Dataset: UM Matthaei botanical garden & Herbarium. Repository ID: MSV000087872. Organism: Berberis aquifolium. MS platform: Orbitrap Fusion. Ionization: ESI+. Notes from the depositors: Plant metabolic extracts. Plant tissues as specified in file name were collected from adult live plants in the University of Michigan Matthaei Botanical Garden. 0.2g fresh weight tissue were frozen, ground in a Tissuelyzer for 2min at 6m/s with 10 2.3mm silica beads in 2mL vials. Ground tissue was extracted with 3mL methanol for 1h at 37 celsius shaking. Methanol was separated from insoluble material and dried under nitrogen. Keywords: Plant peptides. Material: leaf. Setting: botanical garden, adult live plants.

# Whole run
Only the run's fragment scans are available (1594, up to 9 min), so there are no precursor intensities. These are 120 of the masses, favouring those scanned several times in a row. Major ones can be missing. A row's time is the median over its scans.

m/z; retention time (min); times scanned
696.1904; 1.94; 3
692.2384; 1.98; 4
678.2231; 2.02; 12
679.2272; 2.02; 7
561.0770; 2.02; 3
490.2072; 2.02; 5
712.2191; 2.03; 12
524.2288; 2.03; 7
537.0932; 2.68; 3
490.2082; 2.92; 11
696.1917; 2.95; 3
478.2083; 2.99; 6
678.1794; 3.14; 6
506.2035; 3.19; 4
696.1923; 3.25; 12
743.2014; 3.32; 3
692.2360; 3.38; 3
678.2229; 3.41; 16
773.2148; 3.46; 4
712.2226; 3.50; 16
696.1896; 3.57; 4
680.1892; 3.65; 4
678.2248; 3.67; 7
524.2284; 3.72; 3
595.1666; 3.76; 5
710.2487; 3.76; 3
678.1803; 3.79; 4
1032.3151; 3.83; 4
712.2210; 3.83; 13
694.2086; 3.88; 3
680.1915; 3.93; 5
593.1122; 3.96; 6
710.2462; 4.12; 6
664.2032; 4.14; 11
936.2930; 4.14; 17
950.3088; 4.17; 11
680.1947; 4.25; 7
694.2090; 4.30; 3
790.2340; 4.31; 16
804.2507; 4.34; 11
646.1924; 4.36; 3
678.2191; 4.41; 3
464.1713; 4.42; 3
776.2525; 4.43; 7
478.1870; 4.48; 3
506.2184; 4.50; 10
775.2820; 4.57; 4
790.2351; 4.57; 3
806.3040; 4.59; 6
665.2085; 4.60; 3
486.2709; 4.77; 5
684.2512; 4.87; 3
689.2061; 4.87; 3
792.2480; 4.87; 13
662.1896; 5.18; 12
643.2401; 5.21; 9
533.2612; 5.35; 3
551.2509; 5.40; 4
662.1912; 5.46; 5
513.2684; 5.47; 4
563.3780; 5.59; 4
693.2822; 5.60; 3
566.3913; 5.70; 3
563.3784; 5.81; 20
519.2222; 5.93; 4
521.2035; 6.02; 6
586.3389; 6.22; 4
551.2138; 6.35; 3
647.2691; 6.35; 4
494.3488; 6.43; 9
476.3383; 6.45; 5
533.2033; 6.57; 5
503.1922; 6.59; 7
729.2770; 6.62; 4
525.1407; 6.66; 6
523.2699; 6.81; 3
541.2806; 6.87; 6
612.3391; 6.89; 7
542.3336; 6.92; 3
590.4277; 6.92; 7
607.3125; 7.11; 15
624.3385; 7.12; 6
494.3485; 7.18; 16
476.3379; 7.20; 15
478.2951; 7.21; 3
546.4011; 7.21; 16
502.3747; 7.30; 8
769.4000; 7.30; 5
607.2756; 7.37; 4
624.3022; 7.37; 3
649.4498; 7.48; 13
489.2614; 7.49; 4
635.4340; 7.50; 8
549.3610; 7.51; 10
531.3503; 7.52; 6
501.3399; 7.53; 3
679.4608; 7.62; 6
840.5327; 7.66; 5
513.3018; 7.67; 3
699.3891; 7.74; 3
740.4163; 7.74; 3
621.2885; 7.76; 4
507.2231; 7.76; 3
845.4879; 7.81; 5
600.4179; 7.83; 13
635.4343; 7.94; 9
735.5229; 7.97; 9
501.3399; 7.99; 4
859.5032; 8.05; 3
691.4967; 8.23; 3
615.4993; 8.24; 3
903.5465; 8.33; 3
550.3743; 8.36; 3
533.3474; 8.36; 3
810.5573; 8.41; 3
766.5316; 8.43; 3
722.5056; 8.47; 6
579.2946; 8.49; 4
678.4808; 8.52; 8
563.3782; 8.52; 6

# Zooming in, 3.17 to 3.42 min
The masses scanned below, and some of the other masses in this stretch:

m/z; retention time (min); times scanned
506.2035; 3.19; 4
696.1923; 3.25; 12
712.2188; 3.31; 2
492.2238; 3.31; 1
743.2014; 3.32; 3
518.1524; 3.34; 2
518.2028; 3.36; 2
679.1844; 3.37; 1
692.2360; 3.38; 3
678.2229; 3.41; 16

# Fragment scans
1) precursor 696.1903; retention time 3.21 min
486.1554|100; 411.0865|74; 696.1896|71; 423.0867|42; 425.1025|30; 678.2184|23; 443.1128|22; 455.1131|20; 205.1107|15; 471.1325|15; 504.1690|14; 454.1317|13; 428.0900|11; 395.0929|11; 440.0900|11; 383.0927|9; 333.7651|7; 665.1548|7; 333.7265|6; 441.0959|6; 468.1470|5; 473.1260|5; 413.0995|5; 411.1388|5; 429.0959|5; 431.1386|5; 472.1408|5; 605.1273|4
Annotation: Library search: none. Tentative formulas, best first: C34H34NO15+, score 0.09.

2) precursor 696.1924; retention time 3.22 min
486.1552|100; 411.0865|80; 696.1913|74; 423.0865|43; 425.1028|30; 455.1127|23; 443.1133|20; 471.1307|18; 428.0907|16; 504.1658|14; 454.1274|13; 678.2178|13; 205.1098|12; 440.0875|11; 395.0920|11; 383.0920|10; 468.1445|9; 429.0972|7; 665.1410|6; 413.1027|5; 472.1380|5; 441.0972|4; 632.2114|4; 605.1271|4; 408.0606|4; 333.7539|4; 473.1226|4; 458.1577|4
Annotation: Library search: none. Tentative formulas, best first: C34H34NO15+, score 0.59. Assuming C34H34NO15+: assigned ions: 486.1552 C28H24NO7+, 425.1028 C26H17O6+, 423.0865 C26H15O6+, 411.0865 C25H15O6+.

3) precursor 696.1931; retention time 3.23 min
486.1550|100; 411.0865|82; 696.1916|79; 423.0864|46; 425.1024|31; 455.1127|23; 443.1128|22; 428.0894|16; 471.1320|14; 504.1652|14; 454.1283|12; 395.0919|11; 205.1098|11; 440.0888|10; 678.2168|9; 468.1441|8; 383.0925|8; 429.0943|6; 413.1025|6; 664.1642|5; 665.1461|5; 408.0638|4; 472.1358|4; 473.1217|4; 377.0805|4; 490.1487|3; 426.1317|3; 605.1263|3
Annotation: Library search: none. Tentative formulas, best first: C34H34NO15+, score 0.54. Assuming C34H34NO15+: fragments: 486.1550 C28H24NO7+, 411.0865 C25H15O6+.

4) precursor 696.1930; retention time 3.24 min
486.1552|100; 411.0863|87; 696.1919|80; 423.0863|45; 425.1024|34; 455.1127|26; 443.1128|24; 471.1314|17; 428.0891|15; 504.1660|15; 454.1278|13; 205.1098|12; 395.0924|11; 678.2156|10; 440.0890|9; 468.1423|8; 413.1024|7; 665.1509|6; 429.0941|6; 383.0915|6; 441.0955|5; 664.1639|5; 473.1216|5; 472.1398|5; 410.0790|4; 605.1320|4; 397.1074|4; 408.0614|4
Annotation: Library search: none. Tentative formulas, best first: C34H34NO15+, score 0.46.

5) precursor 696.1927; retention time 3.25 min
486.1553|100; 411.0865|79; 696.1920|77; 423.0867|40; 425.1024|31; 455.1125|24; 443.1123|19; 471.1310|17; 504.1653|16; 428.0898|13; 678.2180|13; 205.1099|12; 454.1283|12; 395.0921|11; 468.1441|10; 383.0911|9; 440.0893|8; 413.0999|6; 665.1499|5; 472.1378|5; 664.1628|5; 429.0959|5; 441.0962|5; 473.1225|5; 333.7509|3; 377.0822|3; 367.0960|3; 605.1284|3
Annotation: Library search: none. Tentative formulas, best first: C34H34NO15+, score 0.53. Assuming C34H34NO15+: fragment formulas: 486.1553 C28H24NO7+, 411.0865 C25H15O6+.

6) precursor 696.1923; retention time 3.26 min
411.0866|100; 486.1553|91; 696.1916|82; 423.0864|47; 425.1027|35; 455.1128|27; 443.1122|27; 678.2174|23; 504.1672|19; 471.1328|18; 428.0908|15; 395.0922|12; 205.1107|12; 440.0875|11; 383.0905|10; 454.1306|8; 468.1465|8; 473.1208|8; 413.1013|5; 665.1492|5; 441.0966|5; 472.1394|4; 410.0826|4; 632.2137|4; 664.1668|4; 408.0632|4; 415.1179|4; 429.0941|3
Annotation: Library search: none. Tentative formulas, best first: C34H34NO15+, score 0.66. Assuming C34H34NO15+: fragments: 486.1553 C28H24NO7+, 411.0866 C25H15O6+.

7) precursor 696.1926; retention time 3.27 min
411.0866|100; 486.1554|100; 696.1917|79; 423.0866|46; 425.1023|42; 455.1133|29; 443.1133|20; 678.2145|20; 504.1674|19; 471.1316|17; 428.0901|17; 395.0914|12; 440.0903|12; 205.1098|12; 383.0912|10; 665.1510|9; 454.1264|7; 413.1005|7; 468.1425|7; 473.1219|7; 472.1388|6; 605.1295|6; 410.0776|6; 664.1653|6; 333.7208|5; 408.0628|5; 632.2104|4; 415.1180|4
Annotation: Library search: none. Tentative formulas, best first: C34H34NO15+, score 0.58.

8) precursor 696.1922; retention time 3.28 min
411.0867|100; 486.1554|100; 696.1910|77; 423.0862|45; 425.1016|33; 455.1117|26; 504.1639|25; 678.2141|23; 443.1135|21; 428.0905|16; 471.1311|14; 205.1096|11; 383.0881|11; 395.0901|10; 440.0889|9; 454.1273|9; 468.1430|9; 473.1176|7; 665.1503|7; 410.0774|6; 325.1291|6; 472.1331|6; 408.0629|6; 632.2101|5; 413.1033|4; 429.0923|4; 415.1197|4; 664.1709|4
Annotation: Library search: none. Tentative formulas, best first: C34H34NO15+, score 0.43.

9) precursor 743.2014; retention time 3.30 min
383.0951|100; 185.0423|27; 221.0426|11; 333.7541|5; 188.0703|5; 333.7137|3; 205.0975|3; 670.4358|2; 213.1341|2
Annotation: Fragment formulas: 383.0951 C15H20NaO10+, 221.0426 C9H10NaO5+, 185.0423 C6H10NaO5+. Best ion formula, uncertain: C30H40NaO20+. (p = 0.90)

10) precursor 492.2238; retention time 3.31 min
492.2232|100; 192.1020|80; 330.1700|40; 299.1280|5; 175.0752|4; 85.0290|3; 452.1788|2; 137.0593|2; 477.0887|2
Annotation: Assigned product ions: 330.1700 C19H24NO4+, 299.1280 C18H19O4+, 192.1020 C11H14NO2+. Likely formula C25H33NO9 ([M+H]+, ion C25H34NO9+). (p = 0.99) Class: Isoquinolines and derivatives.

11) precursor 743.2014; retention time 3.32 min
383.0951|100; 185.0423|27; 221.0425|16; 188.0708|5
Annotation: Peaks explained: 383.0951 C15H20NaO10+, 221.0425 C9H10NaO5+, 185.0423 C6H10NaO5+. Best ion formula, uncertain: C30H40NaO20+. (p = 0.90)

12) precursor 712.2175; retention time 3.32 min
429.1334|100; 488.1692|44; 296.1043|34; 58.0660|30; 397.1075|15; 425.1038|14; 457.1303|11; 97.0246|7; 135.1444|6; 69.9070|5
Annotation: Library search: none. Tentative formulas, best first: C42H34NO10+, score 0.52. If right, neutral C42H33NO10, [M+H]+. Assuming C42H34NO10+: assigned ions: 488.1692 C28H26NO7+, 429.1334 C26H21O6+, 397.1075 C25H17O5+, 58.0660 C3H8N+.

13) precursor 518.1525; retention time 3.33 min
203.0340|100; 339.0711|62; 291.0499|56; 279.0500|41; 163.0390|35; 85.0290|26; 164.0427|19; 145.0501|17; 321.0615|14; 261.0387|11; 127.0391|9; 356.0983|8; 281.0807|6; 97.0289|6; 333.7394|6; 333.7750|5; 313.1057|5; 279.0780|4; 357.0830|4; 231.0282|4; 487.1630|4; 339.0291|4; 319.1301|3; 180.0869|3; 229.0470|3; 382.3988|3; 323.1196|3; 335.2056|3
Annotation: Assigned ions: 339.0711 C15H15O9+, 291.0499 C14H11O7+, 203.0340 C11H7O4+. Likely formula C21H24O14 ([M+NH4]+, ion C21H28NO14+). (p = 0.97)

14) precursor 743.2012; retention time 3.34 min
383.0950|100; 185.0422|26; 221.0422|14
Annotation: Assigned product ions: 383.0950 C15H20NaO10+, 221.0422 C9H10NaO5+, 185.0422 C6H10NaO5+. Best ion formula, uncertain: C30H40NaO20+. (p = 0.90)

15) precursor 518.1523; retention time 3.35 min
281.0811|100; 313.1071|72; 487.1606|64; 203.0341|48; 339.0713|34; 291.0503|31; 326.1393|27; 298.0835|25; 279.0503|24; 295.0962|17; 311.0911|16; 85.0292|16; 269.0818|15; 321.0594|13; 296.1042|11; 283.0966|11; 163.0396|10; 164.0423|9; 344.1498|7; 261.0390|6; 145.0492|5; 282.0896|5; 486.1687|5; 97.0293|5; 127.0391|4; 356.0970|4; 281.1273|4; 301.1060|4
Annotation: The ion is C21H28NO14+. This scan alone may not settle the call. (p = 0.97)

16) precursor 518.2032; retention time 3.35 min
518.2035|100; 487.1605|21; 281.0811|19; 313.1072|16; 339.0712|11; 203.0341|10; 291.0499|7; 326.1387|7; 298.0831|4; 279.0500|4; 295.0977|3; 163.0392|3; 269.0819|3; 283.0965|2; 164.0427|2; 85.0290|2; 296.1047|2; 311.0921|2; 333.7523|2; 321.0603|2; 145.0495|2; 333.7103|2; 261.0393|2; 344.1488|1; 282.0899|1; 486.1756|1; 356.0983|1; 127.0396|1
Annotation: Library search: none. Tentative formulas, best first: C26H32NO10+, score 0.57. Assuming C26H32NO10+: assigned ions: 487.1605 C25H27O10+, 339.0712 C15H15O9+, 313.1072 C18H17O5+, 291.0499 C14H11O7+, 281.0811 C17H13O4+, 203.0341 C11H7O4+. Neutral losses: CH5N to 487.1605.

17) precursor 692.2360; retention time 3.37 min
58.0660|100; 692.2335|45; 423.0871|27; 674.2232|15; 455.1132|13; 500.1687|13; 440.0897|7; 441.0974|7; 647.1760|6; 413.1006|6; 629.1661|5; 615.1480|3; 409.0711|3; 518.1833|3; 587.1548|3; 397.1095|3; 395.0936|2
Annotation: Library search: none. Tentative formulas, best first: C36H38NO13+, score 0.33. By mass alone: 58.0660 C3H8N+.

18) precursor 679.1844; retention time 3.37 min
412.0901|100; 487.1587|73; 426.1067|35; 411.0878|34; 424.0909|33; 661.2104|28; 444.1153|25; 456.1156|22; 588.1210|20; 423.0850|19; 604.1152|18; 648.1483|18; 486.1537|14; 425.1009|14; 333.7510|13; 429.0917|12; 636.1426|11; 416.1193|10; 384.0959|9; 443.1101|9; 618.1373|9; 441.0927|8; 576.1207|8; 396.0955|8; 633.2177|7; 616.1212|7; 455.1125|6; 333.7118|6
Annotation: The ion is C29H36NaO17+. This scan alone may not settle the call.

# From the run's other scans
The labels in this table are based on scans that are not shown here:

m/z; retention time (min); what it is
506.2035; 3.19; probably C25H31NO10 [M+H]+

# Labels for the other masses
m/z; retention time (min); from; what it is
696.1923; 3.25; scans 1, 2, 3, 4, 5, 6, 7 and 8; no label
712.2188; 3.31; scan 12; no label
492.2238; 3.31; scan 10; probably C25H33NO9 [M+H]+
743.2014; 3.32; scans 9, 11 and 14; tentatively C30H40NaO20+
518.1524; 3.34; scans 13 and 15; probably C21H24O14 [M+NH4]+
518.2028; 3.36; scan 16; no label
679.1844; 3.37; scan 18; probably C29H36NaO17+
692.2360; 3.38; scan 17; no label
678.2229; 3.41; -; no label